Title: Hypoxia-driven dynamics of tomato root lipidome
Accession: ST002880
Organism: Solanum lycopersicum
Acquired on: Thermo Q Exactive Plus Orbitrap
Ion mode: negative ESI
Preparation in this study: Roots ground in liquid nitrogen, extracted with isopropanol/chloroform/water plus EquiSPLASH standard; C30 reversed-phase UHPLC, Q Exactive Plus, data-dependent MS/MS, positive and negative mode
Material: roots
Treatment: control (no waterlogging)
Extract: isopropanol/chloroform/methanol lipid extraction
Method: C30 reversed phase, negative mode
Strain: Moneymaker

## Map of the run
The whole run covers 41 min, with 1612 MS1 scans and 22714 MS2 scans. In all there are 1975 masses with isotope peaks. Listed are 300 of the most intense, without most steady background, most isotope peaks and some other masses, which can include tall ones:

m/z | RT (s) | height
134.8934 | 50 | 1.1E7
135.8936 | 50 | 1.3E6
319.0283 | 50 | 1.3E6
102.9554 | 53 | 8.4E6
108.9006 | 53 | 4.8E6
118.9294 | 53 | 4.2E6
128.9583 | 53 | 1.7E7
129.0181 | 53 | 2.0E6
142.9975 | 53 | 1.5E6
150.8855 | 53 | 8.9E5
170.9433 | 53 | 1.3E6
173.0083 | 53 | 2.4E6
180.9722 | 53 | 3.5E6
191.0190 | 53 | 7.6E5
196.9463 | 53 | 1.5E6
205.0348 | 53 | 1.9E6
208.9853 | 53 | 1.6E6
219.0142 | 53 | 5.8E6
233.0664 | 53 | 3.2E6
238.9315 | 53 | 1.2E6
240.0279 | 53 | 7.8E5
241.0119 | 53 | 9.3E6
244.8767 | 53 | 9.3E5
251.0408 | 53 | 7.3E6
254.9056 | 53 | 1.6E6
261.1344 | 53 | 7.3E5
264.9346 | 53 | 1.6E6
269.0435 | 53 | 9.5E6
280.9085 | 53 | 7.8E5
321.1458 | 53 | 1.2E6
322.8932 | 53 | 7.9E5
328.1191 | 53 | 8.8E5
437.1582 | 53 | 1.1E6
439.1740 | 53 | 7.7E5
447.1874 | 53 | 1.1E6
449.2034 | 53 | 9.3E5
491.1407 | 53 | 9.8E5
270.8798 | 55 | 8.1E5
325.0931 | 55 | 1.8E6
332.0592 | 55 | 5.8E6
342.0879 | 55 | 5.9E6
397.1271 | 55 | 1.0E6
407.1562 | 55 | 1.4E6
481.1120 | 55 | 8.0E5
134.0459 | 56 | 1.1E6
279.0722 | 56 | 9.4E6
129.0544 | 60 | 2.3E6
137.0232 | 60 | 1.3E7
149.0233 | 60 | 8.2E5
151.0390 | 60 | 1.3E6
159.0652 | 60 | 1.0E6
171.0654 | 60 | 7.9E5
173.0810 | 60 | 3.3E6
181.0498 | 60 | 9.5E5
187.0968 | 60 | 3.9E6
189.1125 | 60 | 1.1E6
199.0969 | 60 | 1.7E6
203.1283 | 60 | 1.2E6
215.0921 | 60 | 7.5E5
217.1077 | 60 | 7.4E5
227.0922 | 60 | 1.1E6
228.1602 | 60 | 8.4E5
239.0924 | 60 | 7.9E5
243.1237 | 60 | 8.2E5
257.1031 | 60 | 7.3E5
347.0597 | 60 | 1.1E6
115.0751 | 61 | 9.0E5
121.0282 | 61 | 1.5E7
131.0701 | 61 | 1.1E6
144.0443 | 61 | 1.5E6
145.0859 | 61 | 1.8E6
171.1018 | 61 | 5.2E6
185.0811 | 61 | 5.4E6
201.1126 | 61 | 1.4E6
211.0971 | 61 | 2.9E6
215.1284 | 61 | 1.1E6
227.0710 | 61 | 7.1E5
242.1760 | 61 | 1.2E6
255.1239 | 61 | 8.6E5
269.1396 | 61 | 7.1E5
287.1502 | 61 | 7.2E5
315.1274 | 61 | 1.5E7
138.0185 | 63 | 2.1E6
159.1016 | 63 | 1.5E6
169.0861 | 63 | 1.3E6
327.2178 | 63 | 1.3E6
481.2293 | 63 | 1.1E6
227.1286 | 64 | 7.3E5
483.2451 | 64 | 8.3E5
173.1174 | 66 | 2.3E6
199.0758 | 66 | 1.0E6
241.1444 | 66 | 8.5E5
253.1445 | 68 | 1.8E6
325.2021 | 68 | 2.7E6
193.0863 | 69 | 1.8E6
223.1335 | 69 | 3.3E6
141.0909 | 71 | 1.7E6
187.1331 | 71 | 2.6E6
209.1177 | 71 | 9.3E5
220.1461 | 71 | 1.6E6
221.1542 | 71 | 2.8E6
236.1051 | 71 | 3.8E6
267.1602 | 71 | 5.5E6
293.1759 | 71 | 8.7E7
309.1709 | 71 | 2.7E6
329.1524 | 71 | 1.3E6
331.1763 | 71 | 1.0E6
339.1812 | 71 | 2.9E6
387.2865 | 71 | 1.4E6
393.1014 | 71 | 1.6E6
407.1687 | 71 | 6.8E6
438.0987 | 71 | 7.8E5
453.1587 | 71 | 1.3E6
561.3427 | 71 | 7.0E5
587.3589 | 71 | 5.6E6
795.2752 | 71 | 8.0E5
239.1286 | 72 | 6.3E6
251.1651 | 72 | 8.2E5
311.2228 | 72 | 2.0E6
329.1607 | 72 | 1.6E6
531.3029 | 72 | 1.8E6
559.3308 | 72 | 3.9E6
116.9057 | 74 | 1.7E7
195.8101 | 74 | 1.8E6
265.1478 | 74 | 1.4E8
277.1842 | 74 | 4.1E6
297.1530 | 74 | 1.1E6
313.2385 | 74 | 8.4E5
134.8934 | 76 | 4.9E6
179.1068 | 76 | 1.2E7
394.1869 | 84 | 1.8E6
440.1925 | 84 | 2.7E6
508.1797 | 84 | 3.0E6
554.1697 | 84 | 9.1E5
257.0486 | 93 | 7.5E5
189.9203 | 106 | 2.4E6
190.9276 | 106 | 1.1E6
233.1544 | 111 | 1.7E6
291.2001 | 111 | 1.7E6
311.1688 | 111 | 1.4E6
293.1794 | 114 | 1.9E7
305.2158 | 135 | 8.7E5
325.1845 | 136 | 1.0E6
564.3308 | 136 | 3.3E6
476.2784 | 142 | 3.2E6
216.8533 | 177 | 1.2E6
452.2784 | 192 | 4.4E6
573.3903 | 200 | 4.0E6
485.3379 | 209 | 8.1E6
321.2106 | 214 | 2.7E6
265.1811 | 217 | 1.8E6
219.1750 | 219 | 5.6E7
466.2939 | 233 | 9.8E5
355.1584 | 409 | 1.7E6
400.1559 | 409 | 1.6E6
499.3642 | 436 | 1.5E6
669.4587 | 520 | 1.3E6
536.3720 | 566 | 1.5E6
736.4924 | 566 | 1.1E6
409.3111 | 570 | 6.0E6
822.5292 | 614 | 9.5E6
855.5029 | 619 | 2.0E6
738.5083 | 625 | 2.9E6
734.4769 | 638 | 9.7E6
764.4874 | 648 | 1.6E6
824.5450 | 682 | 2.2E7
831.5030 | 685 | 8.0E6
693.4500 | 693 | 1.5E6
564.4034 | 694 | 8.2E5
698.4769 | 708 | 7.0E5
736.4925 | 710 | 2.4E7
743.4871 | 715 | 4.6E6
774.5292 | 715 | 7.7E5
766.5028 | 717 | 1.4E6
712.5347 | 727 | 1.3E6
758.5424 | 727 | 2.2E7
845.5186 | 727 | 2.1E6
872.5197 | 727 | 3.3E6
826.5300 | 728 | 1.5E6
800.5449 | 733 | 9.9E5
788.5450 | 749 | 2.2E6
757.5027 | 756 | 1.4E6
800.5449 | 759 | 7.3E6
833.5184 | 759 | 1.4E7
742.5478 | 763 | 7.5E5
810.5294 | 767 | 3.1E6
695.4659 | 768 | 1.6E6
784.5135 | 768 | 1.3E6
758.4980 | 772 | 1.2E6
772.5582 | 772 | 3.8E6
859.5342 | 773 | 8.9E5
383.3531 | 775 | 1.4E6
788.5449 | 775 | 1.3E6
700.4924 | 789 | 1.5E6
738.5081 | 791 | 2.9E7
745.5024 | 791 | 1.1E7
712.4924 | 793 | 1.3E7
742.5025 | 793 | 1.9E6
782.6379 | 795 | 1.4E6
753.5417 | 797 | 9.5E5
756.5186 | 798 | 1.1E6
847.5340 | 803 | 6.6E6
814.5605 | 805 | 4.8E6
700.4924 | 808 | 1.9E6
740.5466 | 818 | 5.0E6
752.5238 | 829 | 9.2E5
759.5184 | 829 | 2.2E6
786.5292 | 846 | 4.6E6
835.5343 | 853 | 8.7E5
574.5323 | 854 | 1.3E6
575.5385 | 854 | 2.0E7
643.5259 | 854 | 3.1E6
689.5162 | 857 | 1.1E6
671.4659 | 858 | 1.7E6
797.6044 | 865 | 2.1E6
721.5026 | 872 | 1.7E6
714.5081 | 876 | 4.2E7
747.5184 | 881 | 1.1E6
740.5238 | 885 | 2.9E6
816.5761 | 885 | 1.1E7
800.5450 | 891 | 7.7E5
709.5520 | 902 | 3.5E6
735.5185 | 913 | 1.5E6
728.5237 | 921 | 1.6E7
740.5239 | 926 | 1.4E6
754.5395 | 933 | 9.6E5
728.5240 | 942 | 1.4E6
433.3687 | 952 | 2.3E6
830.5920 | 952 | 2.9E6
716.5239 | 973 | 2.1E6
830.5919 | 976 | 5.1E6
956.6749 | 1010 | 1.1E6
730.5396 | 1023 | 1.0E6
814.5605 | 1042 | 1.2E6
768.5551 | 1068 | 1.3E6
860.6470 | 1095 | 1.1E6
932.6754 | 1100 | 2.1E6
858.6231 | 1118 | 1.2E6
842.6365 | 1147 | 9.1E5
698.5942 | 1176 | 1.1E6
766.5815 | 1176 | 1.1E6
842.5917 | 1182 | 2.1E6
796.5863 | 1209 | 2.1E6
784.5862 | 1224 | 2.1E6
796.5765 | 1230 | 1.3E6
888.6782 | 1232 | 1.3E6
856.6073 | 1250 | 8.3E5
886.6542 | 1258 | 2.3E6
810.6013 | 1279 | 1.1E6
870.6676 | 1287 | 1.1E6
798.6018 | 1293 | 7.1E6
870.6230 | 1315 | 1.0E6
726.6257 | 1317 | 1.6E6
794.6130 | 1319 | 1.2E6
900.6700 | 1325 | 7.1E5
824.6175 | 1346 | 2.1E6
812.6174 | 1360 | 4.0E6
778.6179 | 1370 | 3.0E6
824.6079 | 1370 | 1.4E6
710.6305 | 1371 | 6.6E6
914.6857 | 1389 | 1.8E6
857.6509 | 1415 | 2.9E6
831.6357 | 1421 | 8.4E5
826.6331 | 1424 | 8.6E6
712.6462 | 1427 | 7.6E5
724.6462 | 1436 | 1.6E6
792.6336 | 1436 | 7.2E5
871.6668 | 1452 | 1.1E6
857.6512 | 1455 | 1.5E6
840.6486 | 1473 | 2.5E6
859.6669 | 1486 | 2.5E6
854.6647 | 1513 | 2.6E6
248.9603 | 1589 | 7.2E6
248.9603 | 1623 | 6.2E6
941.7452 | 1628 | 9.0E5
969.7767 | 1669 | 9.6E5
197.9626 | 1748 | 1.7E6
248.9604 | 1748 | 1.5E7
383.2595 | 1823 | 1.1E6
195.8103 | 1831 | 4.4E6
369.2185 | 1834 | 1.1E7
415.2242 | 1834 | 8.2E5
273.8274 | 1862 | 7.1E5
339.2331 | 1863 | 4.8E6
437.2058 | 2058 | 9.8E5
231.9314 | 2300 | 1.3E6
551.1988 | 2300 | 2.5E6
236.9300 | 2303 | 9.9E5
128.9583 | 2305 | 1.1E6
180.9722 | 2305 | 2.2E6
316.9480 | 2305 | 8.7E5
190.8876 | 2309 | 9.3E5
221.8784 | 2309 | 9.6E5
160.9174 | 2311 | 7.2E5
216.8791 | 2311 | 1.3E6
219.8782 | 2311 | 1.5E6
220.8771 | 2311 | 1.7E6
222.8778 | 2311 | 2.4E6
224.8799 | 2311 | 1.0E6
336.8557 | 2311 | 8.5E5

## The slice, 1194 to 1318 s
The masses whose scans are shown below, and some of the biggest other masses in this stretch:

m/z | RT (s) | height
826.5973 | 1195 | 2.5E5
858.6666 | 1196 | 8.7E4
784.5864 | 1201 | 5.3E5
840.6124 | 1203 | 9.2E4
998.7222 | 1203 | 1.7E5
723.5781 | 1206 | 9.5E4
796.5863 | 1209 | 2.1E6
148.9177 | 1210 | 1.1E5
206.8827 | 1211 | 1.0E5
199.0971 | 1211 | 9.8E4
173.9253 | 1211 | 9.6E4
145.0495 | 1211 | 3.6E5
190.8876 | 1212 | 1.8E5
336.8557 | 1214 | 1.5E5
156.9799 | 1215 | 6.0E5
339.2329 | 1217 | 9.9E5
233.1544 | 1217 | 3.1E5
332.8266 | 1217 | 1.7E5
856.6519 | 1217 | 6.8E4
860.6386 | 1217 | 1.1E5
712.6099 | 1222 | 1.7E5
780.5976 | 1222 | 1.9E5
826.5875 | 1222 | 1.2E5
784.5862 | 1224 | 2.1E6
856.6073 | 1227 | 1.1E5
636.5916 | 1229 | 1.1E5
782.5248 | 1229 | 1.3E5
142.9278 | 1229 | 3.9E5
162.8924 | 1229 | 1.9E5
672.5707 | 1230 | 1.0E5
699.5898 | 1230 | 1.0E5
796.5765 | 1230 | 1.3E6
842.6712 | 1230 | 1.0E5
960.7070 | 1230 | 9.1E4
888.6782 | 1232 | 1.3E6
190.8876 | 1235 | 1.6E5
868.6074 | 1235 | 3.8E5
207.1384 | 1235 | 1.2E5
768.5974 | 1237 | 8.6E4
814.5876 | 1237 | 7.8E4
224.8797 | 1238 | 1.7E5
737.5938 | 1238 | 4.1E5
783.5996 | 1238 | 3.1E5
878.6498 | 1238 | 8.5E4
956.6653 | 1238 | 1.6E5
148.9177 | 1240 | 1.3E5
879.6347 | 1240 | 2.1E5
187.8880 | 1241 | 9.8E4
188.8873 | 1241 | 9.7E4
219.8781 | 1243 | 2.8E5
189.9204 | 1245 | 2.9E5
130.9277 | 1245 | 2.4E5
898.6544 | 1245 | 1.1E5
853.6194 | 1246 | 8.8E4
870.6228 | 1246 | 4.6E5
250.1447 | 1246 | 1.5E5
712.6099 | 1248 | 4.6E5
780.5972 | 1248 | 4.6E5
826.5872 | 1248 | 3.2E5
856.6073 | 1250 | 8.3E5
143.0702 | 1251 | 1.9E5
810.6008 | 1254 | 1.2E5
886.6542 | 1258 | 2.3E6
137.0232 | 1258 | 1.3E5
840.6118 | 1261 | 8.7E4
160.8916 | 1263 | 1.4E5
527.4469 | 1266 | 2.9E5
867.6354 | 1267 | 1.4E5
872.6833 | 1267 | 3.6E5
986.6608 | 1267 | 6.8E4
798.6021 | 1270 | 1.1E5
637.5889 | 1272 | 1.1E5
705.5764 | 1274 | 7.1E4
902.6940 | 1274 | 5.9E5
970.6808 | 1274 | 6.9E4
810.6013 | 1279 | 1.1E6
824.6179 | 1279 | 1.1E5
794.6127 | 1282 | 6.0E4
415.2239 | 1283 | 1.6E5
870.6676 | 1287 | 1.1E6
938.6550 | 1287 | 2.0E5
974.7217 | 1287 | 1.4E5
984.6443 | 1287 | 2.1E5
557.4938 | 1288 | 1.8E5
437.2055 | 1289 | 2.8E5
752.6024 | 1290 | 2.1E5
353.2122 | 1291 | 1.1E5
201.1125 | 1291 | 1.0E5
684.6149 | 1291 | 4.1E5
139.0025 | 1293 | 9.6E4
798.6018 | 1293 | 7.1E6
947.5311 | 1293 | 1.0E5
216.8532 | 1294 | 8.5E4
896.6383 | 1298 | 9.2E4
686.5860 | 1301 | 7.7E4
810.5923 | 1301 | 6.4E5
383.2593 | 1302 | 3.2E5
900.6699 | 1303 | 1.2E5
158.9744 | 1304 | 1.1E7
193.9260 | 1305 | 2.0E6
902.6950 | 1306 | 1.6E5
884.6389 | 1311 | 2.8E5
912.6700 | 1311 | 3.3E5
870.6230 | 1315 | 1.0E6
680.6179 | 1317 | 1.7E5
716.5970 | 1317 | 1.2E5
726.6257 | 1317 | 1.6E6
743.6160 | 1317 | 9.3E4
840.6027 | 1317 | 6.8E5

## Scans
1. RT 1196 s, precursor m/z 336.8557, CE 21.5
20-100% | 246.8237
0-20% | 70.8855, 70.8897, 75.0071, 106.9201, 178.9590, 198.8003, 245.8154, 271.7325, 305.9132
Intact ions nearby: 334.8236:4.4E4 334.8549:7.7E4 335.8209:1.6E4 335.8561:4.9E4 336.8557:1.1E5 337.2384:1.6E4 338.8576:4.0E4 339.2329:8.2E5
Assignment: Reads as inorganic or metal-containing ion.

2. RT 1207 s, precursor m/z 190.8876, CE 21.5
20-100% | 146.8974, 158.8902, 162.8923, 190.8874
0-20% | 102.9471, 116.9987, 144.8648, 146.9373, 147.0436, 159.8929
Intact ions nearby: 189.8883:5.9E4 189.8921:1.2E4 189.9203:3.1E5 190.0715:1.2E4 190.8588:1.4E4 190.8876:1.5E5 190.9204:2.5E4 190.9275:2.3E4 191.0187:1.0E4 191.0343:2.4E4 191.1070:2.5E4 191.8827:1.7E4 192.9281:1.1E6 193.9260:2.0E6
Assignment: Reads as inorganic or metal-containing ion.

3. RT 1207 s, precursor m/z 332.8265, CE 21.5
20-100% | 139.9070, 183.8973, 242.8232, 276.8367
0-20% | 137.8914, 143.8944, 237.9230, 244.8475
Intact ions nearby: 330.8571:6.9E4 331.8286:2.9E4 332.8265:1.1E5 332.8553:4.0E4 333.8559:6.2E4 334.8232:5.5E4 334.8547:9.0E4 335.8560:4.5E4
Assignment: Reads as inorganic or metal-containing ion.

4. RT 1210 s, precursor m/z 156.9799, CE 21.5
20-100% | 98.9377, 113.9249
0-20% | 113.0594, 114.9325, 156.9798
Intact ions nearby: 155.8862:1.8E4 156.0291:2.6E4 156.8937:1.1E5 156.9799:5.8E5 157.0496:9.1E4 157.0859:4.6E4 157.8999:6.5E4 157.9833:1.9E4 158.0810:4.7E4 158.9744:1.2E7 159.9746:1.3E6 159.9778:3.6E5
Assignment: Reads as inorganic or metal-containing ion.

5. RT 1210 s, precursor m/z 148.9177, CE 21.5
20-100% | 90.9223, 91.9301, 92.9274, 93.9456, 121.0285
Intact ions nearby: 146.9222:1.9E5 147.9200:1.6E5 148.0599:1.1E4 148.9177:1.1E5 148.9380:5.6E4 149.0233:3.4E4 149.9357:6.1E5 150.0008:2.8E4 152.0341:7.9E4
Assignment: Reads as inorganic or metal-containing ion. This scan alone may not settle the call.

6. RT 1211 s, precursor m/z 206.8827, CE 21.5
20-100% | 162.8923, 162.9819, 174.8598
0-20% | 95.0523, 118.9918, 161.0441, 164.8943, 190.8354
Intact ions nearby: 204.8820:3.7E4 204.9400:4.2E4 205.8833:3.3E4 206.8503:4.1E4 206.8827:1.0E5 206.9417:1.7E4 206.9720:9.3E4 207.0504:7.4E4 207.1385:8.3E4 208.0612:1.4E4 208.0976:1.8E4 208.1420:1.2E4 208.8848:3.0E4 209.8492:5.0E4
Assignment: Reads as inorganic or metal-containing ion. The spectrum may be mixed.

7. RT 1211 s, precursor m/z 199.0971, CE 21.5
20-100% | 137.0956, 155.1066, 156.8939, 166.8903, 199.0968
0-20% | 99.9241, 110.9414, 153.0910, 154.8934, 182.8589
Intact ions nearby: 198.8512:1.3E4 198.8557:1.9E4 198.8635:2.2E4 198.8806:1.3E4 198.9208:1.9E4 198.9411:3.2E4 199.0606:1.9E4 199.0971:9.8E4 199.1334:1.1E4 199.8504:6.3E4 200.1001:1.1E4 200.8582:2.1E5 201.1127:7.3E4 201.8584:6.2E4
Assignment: Losses from the precursor: CO2 to 155.1066. Formula: undetermined. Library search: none. The spectrum may be mixed.

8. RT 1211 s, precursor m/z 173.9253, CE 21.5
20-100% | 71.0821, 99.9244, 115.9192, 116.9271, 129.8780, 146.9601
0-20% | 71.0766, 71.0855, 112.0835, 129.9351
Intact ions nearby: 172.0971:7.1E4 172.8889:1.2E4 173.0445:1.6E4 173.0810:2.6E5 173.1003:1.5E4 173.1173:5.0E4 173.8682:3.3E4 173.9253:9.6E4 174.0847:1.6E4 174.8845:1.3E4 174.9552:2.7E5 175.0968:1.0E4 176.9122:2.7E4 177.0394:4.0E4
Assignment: Reads as inorganic or metal-containing ion.

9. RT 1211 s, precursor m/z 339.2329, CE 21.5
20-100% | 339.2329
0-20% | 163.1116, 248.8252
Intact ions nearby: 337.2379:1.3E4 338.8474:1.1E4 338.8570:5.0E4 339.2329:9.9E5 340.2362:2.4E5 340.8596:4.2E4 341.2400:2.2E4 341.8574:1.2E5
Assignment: [M-H]- of C23H32O2, probably 2,2`-Methylenebis(6-tert-butyl-p-cresol), Cc1cc(Cc2cc(C)cc(C(C)(C)C)c2O)c(O)c(C(C)(C)C)c1.

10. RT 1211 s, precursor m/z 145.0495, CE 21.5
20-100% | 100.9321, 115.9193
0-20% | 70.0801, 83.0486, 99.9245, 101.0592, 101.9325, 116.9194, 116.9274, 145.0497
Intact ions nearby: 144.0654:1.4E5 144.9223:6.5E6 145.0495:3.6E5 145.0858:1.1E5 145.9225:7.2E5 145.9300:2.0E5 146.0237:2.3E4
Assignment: Reads as inorganic or metal-containing ion. The spectrum may be mixed.

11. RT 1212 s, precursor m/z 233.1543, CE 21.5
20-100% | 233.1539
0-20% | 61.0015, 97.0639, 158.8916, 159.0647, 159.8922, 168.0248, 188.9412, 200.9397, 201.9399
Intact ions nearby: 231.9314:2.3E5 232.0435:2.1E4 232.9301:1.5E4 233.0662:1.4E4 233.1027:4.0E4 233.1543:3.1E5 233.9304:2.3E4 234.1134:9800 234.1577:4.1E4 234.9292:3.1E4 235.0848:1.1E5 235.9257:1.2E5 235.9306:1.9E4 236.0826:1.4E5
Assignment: Reads as inorganic or metal-containing ion. This scan alone may not settle the call.

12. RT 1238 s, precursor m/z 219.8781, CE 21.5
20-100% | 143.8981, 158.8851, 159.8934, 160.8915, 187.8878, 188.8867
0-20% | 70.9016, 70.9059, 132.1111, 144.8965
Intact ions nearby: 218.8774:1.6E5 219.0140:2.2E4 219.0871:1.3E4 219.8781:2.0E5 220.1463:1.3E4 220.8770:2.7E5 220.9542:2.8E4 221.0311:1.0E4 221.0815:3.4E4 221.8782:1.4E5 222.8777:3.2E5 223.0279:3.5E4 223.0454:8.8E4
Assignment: Reads as inorganic or metal-containing ion.

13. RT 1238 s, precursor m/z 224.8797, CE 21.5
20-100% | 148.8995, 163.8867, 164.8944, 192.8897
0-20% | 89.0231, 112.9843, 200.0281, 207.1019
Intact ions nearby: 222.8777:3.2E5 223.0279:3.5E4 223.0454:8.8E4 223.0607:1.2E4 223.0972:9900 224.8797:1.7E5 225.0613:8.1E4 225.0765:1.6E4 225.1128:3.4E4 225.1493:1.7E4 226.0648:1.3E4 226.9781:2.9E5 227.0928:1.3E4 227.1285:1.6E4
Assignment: Reads as inorganic or metal-containing ion.

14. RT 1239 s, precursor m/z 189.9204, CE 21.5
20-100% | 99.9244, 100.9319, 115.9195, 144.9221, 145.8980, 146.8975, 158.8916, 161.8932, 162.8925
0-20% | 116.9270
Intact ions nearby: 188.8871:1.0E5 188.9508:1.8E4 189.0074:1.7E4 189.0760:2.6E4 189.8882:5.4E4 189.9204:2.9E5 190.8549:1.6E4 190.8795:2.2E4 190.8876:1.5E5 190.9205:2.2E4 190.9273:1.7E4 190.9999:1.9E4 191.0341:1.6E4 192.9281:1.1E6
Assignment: Reads as inorganic or metal-containing ion.

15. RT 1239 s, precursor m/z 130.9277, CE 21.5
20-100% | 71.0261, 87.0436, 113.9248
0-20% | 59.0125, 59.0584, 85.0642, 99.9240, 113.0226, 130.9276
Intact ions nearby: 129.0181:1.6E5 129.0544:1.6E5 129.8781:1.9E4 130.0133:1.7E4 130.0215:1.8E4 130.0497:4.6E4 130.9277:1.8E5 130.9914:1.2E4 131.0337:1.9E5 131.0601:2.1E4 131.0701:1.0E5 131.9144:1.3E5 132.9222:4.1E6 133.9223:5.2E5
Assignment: Reads as inorganic or metal-containing ion. The spectrum may be mixed.

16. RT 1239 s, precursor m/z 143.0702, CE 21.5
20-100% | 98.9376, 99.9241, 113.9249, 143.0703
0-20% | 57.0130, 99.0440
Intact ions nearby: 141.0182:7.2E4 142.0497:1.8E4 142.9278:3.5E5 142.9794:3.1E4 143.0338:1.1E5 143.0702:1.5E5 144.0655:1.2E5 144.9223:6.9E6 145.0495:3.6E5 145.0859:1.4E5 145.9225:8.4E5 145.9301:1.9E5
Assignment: Reads as inorganic or metal-containing ion. The spectrum may be mixed.

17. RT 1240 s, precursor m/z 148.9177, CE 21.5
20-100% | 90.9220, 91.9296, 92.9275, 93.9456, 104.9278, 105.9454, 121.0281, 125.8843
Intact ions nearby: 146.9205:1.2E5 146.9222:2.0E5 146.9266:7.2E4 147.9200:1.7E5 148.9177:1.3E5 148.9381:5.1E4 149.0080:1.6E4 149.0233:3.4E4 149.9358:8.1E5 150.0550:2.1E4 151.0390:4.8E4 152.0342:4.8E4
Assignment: Reads as inorganic or metal-containing ion.

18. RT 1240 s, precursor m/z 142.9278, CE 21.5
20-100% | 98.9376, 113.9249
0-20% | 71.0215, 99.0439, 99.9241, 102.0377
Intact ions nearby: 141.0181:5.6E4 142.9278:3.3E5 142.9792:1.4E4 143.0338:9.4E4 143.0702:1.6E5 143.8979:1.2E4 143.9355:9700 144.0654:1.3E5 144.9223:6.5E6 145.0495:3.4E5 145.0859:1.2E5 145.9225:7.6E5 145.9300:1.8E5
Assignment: Reads as inorganic or metal-containing ion. This scan alone may not settle the call.

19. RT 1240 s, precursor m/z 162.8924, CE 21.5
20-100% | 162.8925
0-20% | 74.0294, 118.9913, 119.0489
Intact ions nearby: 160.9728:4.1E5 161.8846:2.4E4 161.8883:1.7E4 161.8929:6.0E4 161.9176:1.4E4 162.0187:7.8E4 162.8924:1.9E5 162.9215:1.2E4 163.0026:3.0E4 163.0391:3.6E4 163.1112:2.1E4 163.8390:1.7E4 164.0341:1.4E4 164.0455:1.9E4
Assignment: Reads as inorganic or metal-containing ion. This scan alone may not settle the call.

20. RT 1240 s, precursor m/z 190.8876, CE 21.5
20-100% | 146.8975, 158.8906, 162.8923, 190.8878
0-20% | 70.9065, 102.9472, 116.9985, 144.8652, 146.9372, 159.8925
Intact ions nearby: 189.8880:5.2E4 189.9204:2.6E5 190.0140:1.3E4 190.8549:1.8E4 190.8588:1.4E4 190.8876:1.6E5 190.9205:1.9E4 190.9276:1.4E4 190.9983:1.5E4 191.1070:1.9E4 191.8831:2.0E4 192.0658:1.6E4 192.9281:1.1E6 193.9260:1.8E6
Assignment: Reads as inorganic or metal-containing ion.

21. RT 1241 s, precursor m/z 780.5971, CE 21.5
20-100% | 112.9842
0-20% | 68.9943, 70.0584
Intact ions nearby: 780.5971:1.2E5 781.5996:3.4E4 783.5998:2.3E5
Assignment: Ion formula probably C43H83NNaO9-. Another ion of the same compound would help confirm this.

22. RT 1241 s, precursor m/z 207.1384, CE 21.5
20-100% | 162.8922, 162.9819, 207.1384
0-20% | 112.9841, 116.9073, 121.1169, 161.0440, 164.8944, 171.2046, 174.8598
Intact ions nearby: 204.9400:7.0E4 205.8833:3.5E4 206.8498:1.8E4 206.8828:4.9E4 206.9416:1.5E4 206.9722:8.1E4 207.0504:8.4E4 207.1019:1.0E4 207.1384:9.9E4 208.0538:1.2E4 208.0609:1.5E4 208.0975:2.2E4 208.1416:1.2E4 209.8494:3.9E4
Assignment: Reads as inorganic or metal-containing ion. The spectrum may be mixed.

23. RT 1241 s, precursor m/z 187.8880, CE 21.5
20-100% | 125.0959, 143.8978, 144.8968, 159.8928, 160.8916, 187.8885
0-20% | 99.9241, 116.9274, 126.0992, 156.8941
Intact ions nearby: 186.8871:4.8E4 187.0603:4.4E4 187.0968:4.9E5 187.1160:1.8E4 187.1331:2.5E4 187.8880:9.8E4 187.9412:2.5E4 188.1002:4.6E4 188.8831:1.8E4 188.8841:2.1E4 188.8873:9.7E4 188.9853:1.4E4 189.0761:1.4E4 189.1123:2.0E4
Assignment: Reads as inorganic or metal-containing ion.

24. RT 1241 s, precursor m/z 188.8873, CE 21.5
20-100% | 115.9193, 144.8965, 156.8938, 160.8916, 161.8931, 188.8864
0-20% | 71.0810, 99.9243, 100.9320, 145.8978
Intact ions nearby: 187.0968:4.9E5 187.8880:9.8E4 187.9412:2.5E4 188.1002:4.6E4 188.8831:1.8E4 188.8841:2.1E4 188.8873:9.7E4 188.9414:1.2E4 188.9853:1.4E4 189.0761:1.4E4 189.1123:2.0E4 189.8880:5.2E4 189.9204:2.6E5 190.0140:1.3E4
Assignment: Reads as inorganic or metal-containing ion. The spectrum may be mixed.

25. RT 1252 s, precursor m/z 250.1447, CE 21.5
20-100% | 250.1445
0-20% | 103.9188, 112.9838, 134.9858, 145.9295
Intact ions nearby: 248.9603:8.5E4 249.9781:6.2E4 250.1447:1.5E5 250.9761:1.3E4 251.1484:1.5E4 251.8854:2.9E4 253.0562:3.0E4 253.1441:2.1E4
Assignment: Reads as inorganic or metal-containing ion. This scan alone may not settle the call.

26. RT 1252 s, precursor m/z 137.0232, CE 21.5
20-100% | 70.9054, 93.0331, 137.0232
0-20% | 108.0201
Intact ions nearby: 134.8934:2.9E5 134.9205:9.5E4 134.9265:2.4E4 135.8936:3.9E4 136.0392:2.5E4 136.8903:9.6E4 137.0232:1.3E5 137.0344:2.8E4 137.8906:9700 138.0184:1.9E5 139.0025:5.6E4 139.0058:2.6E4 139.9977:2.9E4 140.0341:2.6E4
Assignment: Reads as inorganic or metal-containing ion. This scan alone may not settle the call.

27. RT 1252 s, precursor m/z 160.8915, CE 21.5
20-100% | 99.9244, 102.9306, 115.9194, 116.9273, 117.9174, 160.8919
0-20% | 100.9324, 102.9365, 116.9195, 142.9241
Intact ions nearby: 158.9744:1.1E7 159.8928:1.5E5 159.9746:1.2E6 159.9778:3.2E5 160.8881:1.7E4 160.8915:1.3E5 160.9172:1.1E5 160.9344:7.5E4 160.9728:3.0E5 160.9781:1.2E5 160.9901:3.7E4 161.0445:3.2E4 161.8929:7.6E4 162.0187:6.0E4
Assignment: Reads as inorganic or metal-containing ion. The spectrum may be mixed.

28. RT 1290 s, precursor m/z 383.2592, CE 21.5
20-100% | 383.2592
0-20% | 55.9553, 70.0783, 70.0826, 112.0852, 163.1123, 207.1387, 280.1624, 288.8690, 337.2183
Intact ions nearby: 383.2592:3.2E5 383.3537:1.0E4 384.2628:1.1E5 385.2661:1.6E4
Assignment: Ion formula probably C25H35O3-.

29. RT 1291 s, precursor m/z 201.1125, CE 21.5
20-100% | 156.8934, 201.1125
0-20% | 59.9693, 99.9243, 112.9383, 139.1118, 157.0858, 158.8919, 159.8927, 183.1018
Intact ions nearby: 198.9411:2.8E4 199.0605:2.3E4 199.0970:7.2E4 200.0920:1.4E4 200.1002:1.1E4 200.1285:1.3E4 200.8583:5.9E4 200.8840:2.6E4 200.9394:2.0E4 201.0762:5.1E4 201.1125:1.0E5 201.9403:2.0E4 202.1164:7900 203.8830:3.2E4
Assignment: Ion formula probably C10H17O4-. This scan alone may not settle the call. The spectrum may be mixed.

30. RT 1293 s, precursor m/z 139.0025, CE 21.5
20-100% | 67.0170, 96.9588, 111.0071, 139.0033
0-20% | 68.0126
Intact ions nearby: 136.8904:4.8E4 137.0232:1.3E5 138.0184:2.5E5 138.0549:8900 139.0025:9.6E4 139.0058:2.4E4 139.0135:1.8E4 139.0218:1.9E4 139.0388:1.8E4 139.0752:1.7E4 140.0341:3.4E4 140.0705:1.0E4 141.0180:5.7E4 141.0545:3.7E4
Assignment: Reads as inorganic or metal-containing ion. This scan alone may not settle the call.

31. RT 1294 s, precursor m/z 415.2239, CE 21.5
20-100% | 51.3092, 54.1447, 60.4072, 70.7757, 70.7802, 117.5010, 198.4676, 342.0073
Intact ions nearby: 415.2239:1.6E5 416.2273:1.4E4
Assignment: Ion formula probably C23H31N2O5-. Another ion of the same compound would help confirm this. Some main peaks are unassigned, so the spectrum may be mixed.

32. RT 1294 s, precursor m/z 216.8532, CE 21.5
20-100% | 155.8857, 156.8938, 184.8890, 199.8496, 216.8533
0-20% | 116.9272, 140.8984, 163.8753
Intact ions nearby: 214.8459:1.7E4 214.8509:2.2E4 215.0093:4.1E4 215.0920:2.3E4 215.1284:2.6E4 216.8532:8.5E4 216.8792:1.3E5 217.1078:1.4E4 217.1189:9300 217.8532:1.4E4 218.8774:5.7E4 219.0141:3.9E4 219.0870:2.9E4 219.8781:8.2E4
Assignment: Reads as inorganic or metal-containing ion. The spectrum may be mixed.

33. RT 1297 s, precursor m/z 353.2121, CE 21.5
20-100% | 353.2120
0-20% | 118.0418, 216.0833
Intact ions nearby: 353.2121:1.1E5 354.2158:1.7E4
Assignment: Ion formula probably C23H29O3-. This scan alone may not settle the call.

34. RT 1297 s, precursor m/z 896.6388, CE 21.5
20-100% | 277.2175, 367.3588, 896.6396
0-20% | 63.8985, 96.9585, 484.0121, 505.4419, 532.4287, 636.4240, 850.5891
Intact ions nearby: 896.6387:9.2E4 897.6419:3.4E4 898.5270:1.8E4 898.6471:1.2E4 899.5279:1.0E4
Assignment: Tentatively the lipid PS 44:3 (C50H92NO10P, [M-H]-).
Fragment ions: m/z 277.2175 C18H29O2-; m/z 367.3588 C24H47O2-; m/z 505.4419 C36H57O-; m/z 636.4240 C32H63NO9P-; m/z 896.6396 C50H91NO10P- (precursor)

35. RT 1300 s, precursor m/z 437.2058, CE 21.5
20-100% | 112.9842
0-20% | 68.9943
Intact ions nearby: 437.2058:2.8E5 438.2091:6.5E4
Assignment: Ion formula probably C23H30N2NaO5-. Another ion of the same compound would help confirm this.

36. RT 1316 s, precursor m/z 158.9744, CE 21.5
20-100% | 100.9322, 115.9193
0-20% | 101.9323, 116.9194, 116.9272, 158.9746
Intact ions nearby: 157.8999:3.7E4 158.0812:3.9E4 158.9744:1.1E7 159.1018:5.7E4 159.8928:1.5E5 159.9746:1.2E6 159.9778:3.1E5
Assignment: Reads as inorganic or metal-containing ion.

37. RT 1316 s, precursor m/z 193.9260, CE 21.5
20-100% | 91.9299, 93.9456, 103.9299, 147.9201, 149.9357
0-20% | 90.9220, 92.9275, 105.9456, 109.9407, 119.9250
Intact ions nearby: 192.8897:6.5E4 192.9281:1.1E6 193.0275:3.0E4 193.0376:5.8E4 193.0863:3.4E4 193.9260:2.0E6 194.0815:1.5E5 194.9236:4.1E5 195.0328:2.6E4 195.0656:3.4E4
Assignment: Reads as inorganic or metal-containing ion.

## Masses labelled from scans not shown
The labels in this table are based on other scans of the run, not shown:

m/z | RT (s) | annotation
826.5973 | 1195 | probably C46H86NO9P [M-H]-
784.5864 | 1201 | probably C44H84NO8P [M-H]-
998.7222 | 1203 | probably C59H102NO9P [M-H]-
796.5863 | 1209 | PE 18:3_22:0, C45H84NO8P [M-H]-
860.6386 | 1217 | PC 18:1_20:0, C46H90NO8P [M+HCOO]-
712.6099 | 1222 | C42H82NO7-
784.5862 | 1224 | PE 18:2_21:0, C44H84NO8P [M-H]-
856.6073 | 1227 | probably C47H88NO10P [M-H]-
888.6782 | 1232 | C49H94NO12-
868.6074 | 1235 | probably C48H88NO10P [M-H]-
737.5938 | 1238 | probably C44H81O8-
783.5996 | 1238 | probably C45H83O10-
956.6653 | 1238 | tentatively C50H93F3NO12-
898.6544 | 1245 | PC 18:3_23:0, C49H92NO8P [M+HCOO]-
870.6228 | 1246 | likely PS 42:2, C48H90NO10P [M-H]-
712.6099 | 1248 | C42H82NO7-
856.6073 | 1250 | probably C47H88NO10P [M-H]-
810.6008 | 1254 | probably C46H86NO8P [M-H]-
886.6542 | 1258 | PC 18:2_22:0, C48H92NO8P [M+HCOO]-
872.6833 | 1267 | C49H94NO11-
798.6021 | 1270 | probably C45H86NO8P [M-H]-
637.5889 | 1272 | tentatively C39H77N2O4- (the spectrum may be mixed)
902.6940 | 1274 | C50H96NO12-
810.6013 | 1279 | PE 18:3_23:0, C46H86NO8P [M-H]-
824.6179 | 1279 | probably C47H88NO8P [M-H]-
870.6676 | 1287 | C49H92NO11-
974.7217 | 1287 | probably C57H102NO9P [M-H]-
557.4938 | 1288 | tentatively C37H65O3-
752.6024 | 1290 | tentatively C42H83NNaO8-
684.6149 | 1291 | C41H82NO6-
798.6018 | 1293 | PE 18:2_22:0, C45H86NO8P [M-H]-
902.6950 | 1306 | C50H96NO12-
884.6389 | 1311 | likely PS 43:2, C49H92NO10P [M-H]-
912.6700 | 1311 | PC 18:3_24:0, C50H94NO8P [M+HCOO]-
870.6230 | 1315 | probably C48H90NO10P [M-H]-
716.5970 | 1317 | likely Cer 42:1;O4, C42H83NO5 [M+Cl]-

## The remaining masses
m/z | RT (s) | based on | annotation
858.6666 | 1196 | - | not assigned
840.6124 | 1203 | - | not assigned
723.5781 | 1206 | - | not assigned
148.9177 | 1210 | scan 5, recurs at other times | probably an inorganic or metal-containing ion (perhaps background, or a peak's tail)
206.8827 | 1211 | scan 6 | probably an inorganic or metal-containing ion
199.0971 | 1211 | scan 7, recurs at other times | not assigned (perhaps background, or a peak's tail)
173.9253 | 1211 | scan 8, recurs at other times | probably an inorganic or metal-containing ion (perhaps background, or a peak's tail)
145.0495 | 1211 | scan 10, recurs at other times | probably an inorganic or metal-containing ion (perhaps background, or a peak's tail)
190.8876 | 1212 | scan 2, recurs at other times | probably an inorganic or metal-containing ion (perhaps background, or a peak's tail)
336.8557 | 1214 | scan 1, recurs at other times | probably an inorganic or metal-containing ion (perhaps background, or a peak's tail)
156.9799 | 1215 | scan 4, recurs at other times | probably an inorganic or metal-containing ion (perhaps background, or a peak's tail)
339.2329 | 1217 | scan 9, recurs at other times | likely 2,2`-Methylenebis(6-tert-butyl-p-cresol), C23H32O2 [M-H]-, usually a lab contaminant (perhaps background, or a peak's tail)
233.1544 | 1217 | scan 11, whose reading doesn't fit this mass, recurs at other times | not assigned (perhaps background, or a peak's tail)
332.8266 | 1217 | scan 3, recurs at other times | probably an inorganic or metal-containing ion (perhaps background, or a peak's tail)
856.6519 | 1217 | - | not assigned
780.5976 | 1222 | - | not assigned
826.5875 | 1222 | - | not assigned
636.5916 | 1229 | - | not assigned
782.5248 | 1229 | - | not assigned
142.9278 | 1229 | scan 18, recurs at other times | probably an inorganic or metal-containing ion (perhaps background, or a peak's tail)
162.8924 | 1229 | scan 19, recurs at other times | probably an inorganic or metal-containing ion (perhaps background, or a peak's tail)
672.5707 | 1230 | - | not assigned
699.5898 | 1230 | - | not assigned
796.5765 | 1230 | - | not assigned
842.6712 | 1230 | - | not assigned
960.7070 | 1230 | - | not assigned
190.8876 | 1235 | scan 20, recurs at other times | probably an inorganic or metal-containing ion (perhaps background, or a peak's tail)
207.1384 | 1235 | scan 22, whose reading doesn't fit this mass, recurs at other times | not assigned (perhaps background, or a peak's tail)
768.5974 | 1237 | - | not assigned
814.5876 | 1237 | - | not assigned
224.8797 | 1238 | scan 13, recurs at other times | probably an inorganic or metal-containing ion (perhaps background, or a peak's tail)
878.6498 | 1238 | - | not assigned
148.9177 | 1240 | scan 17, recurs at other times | probably an inorganic or metal-containing ion (perhaps background, or a peak's tail)
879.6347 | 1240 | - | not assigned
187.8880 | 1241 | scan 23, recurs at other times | probably an inorganic or metal-containing ion (perhaps background, or a peak's tail)
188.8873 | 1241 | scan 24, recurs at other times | probably an inorganic or metal-containing ion (perhaps background, or a peak's tail)
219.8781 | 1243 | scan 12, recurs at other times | probably an inorganic or metal-containing ion (perhaps background, or a peak's tail)
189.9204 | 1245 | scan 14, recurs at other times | probably an inorganic or metal-containing ion (perhaps background, or a peak's tail)
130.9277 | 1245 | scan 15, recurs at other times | probably an inorganic or metal-containing ion (perhaps background, or a peak's tail)
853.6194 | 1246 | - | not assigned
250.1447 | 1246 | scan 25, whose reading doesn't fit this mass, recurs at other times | not assigned (perhaps background, or a peak's tail)
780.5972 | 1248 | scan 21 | tentatively C43H83NNaO9-
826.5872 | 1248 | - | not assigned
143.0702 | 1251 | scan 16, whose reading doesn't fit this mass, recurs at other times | not assigned (perhaps background, or a peak's tail)
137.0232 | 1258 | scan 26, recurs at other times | probably an inorganic or metal-containing ion (perhaps background, or a peak's tail)
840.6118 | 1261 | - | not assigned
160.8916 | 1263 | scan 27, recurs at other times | probably an inorganic or metal-containing ion (perhaps background, or a peak's tail)
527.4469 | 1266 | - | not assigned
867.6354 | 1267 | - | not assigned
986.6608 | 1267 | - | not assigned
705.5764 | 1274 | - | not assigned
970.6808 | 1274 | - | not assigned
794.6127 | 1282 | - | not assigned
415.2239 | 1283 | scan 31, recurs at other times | tentatively C23H31N2O5- (the spectrum may be mixed) (perhaps background, or a peak's tail)
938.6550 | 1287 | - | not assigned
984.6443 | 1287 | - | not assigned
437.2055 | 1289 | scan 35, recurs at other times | tentatively C23H30N2NaO5- (perhaps background, or a peak's tail)
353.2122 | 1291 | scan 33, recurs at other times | tentatively C23H29O3- (perhaps background, or a peak's tail)
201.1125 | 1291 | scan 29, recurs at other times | tentatively C10H17O4- (the spectrum may be mixed) (perhaps background, or a peak's tail)
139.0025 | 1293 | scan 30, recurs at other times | probably an inorganic or metal-containing ion (perhaps background, or a peak's tail)
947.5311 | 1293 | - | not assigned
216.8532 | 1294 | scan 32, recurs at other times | probably an inorganic or metal-containing ion (perhaps background, or a peak's tail)
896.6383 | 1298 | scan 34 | tentatively PS 44:3, C50H92NO10P [M-H]-
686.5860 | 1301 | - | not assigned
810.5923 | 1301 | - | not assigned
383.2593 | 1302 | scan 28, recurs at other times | tentatively C25H35O3- (perhaps background, or a peak's tail)
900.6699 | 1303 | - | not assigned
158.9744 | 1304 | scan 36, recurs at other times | probably an inorganic or metal-containing ion (perhaps background, or a peak's tail)
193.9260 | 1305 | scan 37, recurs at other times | probably an inorganic or metal-containing ion (perhaps background, or a peak's tail)
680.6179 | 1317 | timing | probably [M-H]- of the molecule that gives 716.5970 (likely Cer 42:1;O4)
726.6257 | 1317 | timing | probably [M+HCOO]- of the molecule that gives 716.5970 (likely Cer 42:1;O4)
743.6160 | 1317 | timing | probably [M+NO3]- of the molecule that gives 716.5970 (likely Cer 42:1;O4)
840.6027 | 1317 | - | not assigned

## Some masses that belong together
- At 1317 s, 4 masses probably come from one molecule, likely Cer 42:1;O4 (C42H83NO5): 716.5970 [M+Cl]-, 680.6179 [M-H]-, 726.6257 [M+HCOO]- and 743.6160 [M+NO3]-.